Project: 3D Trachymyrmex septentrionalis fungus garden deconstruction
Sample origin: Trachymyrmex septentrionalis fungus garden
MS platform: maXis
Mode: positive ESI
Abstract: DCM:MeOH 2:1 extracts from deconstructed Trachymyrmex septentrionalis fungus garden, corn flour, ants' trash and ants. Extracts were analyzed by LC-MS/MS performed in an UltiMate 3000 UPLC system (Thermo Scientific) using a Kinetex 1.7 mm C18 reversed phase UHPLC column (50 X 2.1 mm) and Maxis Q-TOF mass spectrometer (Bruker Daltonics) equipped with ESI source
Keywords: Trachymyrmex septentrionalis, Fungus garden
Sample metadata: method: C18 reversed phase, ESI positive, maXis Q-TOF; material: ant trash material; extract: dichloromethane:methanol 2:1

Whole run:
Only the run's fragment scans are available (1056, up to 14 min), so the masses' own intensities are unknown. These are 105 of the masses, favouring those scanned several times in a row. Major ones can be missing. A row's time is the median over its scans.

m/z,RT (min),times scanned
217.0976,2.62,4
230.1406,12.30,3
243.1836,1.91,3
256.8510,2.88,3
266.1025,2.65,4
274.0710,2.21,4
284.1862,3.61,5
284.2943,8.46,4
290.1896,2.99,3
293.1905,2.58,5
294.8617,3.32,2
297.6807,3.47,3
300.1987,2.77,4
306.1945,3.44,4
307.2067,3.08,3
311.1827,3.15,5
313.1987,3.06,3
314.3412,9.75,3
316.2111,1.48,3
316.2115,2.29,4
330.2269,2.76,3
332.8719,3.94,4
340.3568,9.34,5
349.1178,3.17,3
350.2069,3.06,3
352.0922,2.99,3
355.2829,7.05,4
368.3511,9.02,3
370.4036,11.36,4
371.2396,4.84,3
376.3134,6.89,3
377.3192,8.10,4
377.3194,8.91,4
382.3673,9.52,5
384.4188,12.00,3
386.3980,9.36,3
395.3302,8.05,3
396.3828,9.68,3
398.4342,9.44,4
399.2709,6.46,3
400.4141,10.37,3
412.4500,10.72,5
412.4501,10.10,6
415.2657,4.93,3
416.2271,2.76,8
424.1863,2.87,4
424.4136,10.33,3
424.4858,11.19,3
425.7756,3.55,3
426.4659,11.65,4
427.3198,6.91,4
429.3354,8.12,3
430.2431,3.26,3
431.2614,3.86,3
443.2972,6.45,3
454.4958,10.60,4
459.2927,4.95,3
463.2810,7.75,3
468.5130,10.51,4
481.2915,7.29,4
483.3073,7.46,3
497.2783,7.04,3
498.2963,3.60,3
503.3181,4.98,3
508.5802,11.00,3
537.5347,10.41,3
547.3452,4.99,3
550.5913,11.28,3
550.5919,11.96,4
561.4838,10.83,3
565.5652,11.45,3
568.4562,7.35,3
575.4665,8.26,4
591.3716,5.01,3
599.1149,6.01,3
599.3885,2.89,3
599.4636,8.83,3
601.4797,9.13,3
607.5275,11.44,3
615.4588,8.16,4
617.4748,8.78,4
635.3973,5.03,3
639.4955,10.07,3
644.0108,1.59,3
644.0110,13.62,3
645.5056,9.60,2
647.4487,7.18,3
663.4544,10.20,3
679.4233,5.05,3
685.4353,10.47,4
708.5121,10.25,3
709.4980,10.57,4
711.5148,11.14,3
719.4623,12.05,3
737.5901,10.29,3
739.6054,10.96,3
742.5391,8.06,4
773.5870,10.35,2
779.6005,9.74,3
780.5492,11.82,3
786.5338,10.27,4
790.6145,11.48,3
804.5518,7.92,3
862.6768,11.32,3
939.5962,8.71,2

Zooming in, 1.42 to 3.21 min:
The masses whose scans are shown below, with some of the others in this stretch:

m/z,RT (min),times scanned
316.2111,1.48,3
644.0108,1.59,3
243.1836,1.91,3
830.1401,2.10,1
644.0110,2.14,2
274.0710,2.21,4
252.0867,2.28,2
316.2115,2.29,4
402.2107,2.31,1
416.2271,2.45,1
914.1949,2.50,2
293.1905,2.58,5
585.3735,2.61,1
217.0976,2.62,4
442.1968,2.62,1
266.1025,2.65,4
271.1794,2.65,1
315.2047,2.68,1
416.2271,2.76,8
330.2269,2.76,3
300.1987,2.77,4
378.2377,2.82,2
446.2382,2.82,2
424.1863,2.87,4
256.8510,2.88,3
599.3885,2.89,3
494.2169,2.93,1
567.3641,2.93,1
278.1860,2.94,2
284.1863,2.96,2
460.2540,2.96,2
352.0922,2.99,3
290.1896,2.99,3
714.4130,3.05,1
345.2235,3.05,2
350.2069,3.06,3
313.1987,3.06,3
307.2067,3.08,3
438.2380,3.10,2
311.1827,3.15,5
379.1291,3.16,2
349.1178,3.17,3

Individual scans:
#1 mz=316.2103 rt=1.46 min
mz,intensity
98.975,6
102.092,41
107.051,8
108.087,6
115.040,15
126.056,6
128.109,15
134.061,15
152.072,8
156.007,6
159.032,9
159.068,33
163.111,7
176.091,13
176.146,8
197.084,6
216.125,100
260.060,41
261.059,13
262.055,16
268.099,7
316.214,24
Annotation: Tentatively COC(=O)CCC(=O)OCCN1C(C)(C)CC(O)CC1(C)C (C16H29NO5, [M+H]+).
Possible structures for C16H29NO5 [M+H]+ (probability):
0.58 COC(=O)CCC(=O)OCCN1C(C)(C)CC(O)CC1(C)C
0.42 not listed
Peak assignments:
102.092 = C5H12NO+
115.040 = C5H7O3+
126.056 = C6H8NO2+
134.061 = C8H8NO+
152.072 = C8H10NO2+
159.068 = C10H9NO+•
163.111 = C11H15O+
176.091 = C7H14NO4+
216.125 = C10H18NO4+
316.214 = C16H30NO5+ precursor

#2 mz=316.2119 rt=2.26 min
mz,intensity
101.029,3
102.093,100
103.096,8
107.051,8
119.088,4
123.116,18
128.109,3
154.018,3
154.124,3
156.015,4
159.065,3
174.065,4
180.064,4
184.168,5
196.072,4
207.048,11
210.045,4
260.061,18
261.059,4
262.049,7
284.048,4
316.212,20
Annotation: Ion formula C16H30NO5+; adduct and structure open. A better scan would help confirm this. Much of the strong signal is not assigned to this ion.

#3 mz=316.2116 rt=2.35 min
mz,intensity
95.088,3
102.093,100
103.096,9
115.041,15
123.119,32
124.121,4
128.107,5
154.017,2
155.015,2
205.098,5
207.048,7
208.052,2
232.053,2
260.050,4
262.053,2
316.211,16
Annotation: Tentative composition C16H30NO5+. A better scan would help confirm this. Much of the strong signal is not assigned to this ion.

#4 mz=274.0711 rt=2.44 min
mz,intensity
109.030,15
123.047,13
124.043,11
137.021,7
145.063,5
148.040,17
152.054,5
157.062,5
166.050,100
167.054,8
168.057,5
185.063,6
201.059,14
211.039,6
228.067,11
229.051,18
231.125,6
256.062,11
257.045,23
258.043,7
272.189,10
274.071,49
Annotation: Tentative composition C14H12NO5+.
Peak assignments:
148.040 = C8H6NO2+
166.050 = C8H8NO3+
211.039 = C13H7O3+ (CH5NO2 lost)
228.067 = C13H10NO3+ (CH2O2 lost)
229.051 = C13H9O4+ (CH3NO lost)
256.062 = C14H10NO4+ (H2O lost)
257.045 = C14H9O5+ (NH3 lost)
274.071 = C14H12NO5+ precursor

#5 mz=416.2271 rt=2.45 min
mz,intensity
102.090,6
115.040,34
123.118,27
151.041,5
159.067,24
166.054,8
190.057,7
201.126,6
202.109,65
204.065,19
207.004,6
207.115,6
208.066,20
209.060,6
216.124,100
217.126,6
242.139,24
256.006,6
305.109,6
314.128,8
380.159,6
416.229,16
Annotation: Ion C20H34NO8+, likely [M+H]+ of C20H33NO8; structure open. A better scan would help confirm this.
Possible structures for C20H33NO8 [M+H]+ (probability):
0.16 COC(=O)CCC(=O)OCCN1C(C)(C)CC(OC(=O)CCC(=O)O)CC1(C)C (in silico)
0.84 not listed
Peak assignments:
115.040 = C5H7O3+
123.118 = C9H15+
202.109 = C9H16NO4+
209.060 = C14H9O2+
216.124 = C10H18NO4+
242.139 = C12H20NO4+
416.229 = C20H34NO8+ precursor

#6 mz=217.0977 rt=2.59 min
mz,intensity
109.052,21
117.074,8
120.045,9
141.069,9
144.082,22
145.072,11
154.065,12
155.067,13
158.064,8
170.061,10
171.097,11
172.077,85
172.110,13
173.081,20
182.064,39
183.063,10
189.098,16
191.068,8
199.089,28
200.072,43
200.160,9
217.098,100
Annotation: Ion C12H13N2O2+, likely [M+H]+ of C12H12N2O2; structure open.
Peak assignments:
109.052 = C6H7NO+•
120.045 = C7H6NO+ (C5H7NO lost)
141.069 = C11H9+ (CH4N2O2 lost)
144.082 = C10H10N+ (C2H3NO2 lost)
154.065 = C11H8N+ (CH5NO2 lost)
170.061 = C11H8NO+ (CH5NO lost)
172.077 = C11H10NO+ (CH3NO lost)
200.072 = C12H10NO2+ (NH3 lost)
217.098 = C12H13N2O2+ precursor

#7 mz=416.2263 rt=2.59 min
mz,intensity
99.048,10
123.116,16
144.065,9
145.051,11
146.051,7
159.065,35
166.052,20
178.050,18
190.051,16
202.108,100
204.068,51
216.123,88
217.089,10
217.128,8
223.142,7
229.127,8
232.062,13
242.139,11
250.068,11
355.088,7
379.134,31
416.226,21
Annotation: Ion C20H34NO8+, likely [M+H]+ of C20H33NO8; structure open. A better scan would help confirm this.
Possible structures for C20H33NO8 [M+H]+ (probability):
0.14 COC(=O)CCC(=O)OCCN1C(C)(C)CC(OC(=O)CCC(=O)O)CC1(C)C (in silico)
0.86 not listed
Peak assignments:
123.116 = C9H15+
144.065 = C6H10NO3+
159.065 = C7H11O4+
178.050 = C9H8NO3+
190.051 = C10H8NO3+
202.108 = C9H16NO4+
216.123 = C10H18NO4+
217.089 = C16H11N+•
242.139 = C12H20NO4+
416.226 = C20H34NO8+ precursor

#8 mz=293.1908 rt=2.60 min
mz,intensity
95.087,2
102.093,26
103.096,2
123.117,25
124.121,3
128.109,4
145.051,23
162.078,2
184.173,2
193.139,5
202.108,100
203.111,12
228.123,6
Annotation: Low-mass fragments fit 123.117 C9H15+, 102.093 C5H12NO+. Formula: undetermined. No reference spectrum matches.

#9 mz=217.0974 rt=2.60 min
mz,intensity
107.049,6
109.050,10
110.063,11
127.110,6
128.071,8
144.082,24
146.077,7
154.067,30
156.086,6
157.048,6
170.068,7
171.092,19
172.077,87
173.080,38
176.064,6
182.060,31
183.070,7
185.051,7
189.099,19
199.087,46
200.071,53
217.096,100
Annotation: Mass differences fit NH3 to 200.071, H2O to 199.087, H2O + NH3 to 182.060, CH3NO to 172.077. Ranked ion formulas (unconfirmed): C12H13N2O2+ 0.91. If right, neutral C12H12N2O2, [M+H]+. If C12H13N2O2+: fragment formulas: 200.071 C12H10NO2+, 199.087 C12H11N2O+, 182.060 C12H8NO+, 172.077 C11H10NO+, 171.092 C11H11N2+, 128.071 C6H10NO2+, 107.049 C7H7O+. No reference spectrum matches.

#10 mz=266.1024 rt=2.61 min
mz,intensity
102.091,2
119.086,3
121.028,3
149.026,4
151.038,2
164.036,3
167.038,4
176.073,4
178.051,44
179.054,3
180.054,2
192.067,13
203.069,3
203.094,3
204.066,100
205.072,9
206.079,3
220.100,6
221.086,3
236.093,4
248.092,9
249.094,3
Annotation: Tentatively Meyeroguilline A, O=C(O)CCCCN1Cc2c(O)cc(O)cc2C1=O (C13H15NO5, [M+H]+).
Possible structures for C13H15NO5 [M+H]+ (probability):
0.64 Meyeroguilline A, O=C(O)CCCCN1Cc2c(O)cc(O)cc2C1=O
0.36 not listed
Peak assignments:
178.051 = C9H8NO3+ (C4H8O2 lost)
192.067 = C10H10NO3+ (C3H6O2 lost)
204.066 = C11H10NO3+ (C2H6O2 lost)
236.093 = C12H14NO4+ (CH2O lost)
248.092 = C13H14NO4+ (H2O lost)

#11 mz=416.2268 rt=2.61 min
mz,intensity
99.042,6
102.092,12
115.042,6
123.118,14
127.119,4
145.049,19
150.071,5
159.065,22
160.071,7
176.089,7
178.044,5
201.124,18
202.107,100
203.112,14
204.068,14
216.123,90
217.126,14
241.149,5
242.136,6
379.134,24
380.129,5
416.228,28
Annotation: Ion C20H34NO8+, likely [M+H]+ of C20H33NO8; structure open. A better scan would help confirm this.
Possible structures for C20H33NO8 [M+H]+ (probability):
0.14 COC(=O)CCC(=O)OCCN1C(C)(C)CC(OC(=O)CCC(=O)O)CC1(C)C (in silico)
0.86 not listed
Peak assignments:
102.092 = C5H12NO+
123.118 = C9H15+
145.049 = C6H9O4+
159.065 = C7H11O4+
202.107 = C9H16NO4+
216.123 = C10H18NO4+
416.228 = C20H34NO8+ precursor

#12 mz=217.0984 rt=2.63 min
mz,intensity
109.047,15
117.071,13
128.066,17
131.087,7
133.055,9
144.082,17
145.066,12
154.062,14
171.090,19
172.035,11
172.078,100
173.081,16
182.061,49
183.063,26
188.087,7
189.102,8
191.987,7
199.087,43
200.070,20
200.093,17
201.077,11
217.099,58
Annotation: Tentative composition C12H13N2O2+. A better scan would help confirm this.

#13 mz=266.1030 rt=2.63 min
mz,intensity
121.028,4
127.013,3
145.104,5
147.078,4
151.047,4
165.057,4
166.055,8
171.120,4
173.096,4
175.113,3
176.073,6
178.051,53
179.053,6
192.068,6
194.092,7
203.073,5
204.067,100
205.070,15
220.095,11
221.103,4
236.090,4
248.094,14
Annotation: Ion C13H16NO5+, likely [M+H]+ of C13H15NO5; structure open. A better scan would help confirm this.
Peak assignments:
121.028 = C7H5O2+
178.051 = C9H8NO3+ (C4H8O2 lost)
204.067 = C11H10NO3+ (C2H6O2 lost)
248.094 = C13H14NO4+ (H2O lost)

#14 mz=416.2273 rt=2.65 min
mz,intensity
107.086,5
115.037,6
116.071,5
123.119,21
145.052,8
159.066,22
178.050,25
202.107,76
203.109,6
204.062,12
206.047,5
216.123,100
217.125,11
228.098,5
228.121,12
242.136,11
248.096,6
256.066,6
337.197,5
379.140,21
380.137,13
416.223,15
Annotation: Ion C20H34NO8+, likely [M+H]+ of C20H33NO8; structure open. A better scan would help confirm this.
Possible structures for C20H33NO8 [M+H]+ (probability):
0.14 COC(=O)CCC(=O)OCCN1C(C)(C)CC(OC(=O)CCC(=O)O)CC1(C)C (in silico)
0.86 not listed
Peak assignments:
107.086 = C8H11+
116.071 = C5H10NO2+
159.066 = C7H11O4+
178.050 = C9H8NO3+
202.107 = C9H16NO4+
206.047 = C10H8NO4+
216.123 = C10H18NO4+

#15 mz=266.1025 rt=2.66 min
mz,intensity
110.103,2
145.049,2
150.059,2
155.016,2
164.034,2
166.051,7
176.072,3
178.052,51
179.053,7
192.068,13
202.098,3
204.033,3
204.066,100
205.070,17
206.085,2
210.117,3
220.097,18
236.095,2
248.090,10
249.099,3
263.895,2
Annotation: Ion C13H16NO5+, likely [M+H]+ of C13H15NO5; structure open. A better scan would help confirm this.
Peak assignments:
166.051 = C8H8NO3+
204.066 = C11H10NO3+ (C2H6O2 lost)
220.097 = C12H14NO3+ (CH2O2 lost)

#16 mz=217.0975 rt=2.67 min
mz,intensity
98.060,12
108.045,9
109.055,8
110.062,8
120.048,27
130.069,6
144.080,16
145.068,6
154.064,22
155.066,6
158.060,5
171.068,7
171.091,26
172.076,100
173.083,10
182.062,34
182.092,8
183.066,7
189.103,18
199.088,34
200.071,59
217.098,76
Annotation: Ion C12H13N2O2+, likely [M+H]+ of C12H12N2O2; structure open.
Peak assignments:
98.060 = C5H8NO+
108.045 = C6H6NO+
158.060 = C10H8NO+ (C2H5NO lost)
171.091 = C11H11N2+ (CH2O2 lost)
172.076 = C11H10NO+ (CH3NO lost)
173.083 = C11H11NO+•
189.103 = C11H13N2O+ (CO lost)
199.088 = C12H11N2O+ (H2O lost)
200.071 = C12H10NO2+ (NH3 lost)
217.098 = C12H13N2O2+ precursor

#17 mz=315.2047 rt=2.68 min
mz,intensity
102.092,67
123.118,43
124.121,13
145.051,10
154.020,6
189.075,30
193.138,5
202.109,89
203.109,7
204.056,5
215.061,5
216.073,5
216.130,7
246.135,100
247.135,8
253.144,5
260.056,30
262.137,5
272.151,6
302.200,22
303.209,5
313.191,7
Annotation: Low-mass fragments fit 123.118 C9H15+, 102.092 C5H12NO+. Formula: undetermined. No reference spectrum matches.

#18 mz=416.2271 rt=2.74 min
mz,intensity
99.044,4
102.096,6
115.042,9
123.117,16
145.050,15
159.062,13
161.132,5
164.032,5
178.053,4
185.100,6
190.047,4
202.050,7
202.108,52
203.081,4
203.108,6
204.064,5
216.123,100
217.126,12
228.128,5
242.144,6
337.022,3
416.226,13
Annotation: Ion C20H34NO8+, likely [M+H]+ of C20H33NO8; structure open. A better scan would help confirm this.
Possible structures for C20H33NO8 [M+H]+ (probability):
0.16 COC(=O)CCC(=O)OCCN1C(C)(C)CC(OC(=O)CCC(=O)O)CC1(C)C (in silico)
0.84 not listed
Peak assignments:
123.117 = C9H15+
145.050 = C6H9O4+
161.132 = C12H17+
202.050 = C11H8NO3+
202.108 = C9H16NO4+
203.108 = C13H15O2+
216.123 = C10H18NO4+
416.226 = C20H34NO8+ precursor

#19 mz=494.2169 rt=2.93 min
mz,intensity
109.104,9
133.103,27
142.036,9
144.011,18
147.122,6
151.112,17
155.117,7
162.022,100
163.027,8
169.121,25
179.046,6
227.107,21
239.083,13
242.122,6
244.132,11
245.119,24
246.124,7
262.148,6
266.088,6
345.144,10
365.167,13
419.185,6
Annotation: Ion C20H36N3O9S+, likely [M+H]+ of C20H35N3O9S; structure open. Likely class: Carboxylic acids and derivatives.
Possible structures for C20H35N3O9S [M+H]+ (probability):
0.18 NC(CCC(=O)NC(CSC(CCCCCCCO)CC(=O)O)C(=O)NCC(=O)O)C(=O)O (in silico)
0.82 not listed
Peak assignments:
144.011 = C5H6NO2S+
147.122 = C8H19S+
151.112 = C10H15O+
162.022 = C5H8NO3S+
179.046 = C8H7N2O3+
239.083 = C14H11N2O2+
242.122 = C12H20NO2S+
245.119 = C15H17O3+
262.148 = C12H24NO3S+
266.088 = C9H16NO8+
345.144 = C18H21N2O5+
419.185 = C18H31N2O7S+ (C2H5NO2 lost)

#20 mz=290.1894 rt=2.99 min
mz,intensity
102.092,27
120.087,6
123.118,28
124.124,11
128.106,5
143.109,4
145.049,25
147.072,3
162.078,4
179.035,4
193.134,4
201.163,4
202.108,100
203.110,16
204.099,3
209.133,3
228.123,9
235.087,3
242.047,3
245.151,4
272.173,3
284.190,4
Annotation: Low-mass fragments fit 123.118 C9H15+, 102.092 C5H12NO+. Formula: undetermined. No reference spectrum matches.

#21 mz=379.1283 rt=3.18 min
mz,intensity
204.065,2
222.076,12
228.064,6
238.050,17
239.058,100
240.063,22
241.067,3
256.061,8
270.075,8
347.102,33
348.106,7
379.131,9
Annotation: Reads as metal adduct ion.

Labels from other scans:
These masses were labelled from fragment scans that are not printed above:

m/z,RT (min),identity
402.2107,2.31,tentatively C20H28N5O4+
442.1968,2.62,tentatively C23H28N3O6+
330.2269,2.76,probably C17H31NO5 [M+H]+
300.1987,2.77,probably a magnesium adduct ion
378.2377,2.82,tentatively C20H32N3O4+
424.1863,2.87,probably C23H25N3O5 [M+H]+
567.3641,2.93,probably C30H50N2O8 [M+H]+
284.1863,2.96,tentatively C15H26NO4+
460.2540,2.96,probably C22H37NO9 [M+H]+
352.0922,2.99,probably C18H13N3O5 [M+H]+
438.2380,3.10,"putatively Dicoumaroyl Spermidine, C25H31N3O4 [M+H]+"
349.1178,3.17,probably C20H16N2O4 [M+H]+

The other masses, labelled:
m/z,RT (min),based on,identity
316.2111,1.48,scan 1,"tentatively COC(=O)CCC(=O)OCCN1C(C)(C)CC(O)CC1(C)C, C16H29NO5 [M+H]+, usually a lab contaminant"
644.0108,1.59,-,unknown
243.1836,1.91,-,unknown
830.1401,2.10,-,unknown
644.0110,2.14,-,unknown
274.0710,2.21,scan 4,tentatively C14H12NO5+
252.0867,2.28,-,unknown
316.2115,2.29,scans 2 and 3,probably C16H30NO5+ (the spectrum may be mixed)
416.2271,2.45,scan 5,probably C20H33NO8 [M+H]+
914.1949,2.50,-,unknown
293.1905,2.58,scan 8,unknown
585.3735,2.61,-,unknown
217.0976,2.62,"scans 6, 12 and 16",probably C12H12N2O2 [M+H]+
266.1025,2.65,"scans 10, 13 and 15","tentatively Meyeroguilline A, C13H15NO5 [M+H]+"
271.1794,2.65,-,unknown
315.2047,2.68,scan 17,unknown
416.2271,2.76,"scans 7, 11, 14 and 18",probably C20H33NO8 [M+H]+
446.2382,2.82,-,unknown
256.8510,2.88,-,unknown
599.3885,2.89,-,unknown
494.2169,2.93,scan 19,probably C20H35N3O9S [M+H]+
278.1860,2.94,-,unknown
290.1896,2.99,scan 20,unknown
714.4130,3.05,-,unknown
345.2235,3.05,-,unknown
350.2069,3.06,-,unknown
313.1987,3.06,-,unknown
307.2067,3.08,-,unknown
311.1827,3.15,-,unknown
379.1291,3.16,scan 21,probably a metal adduct ion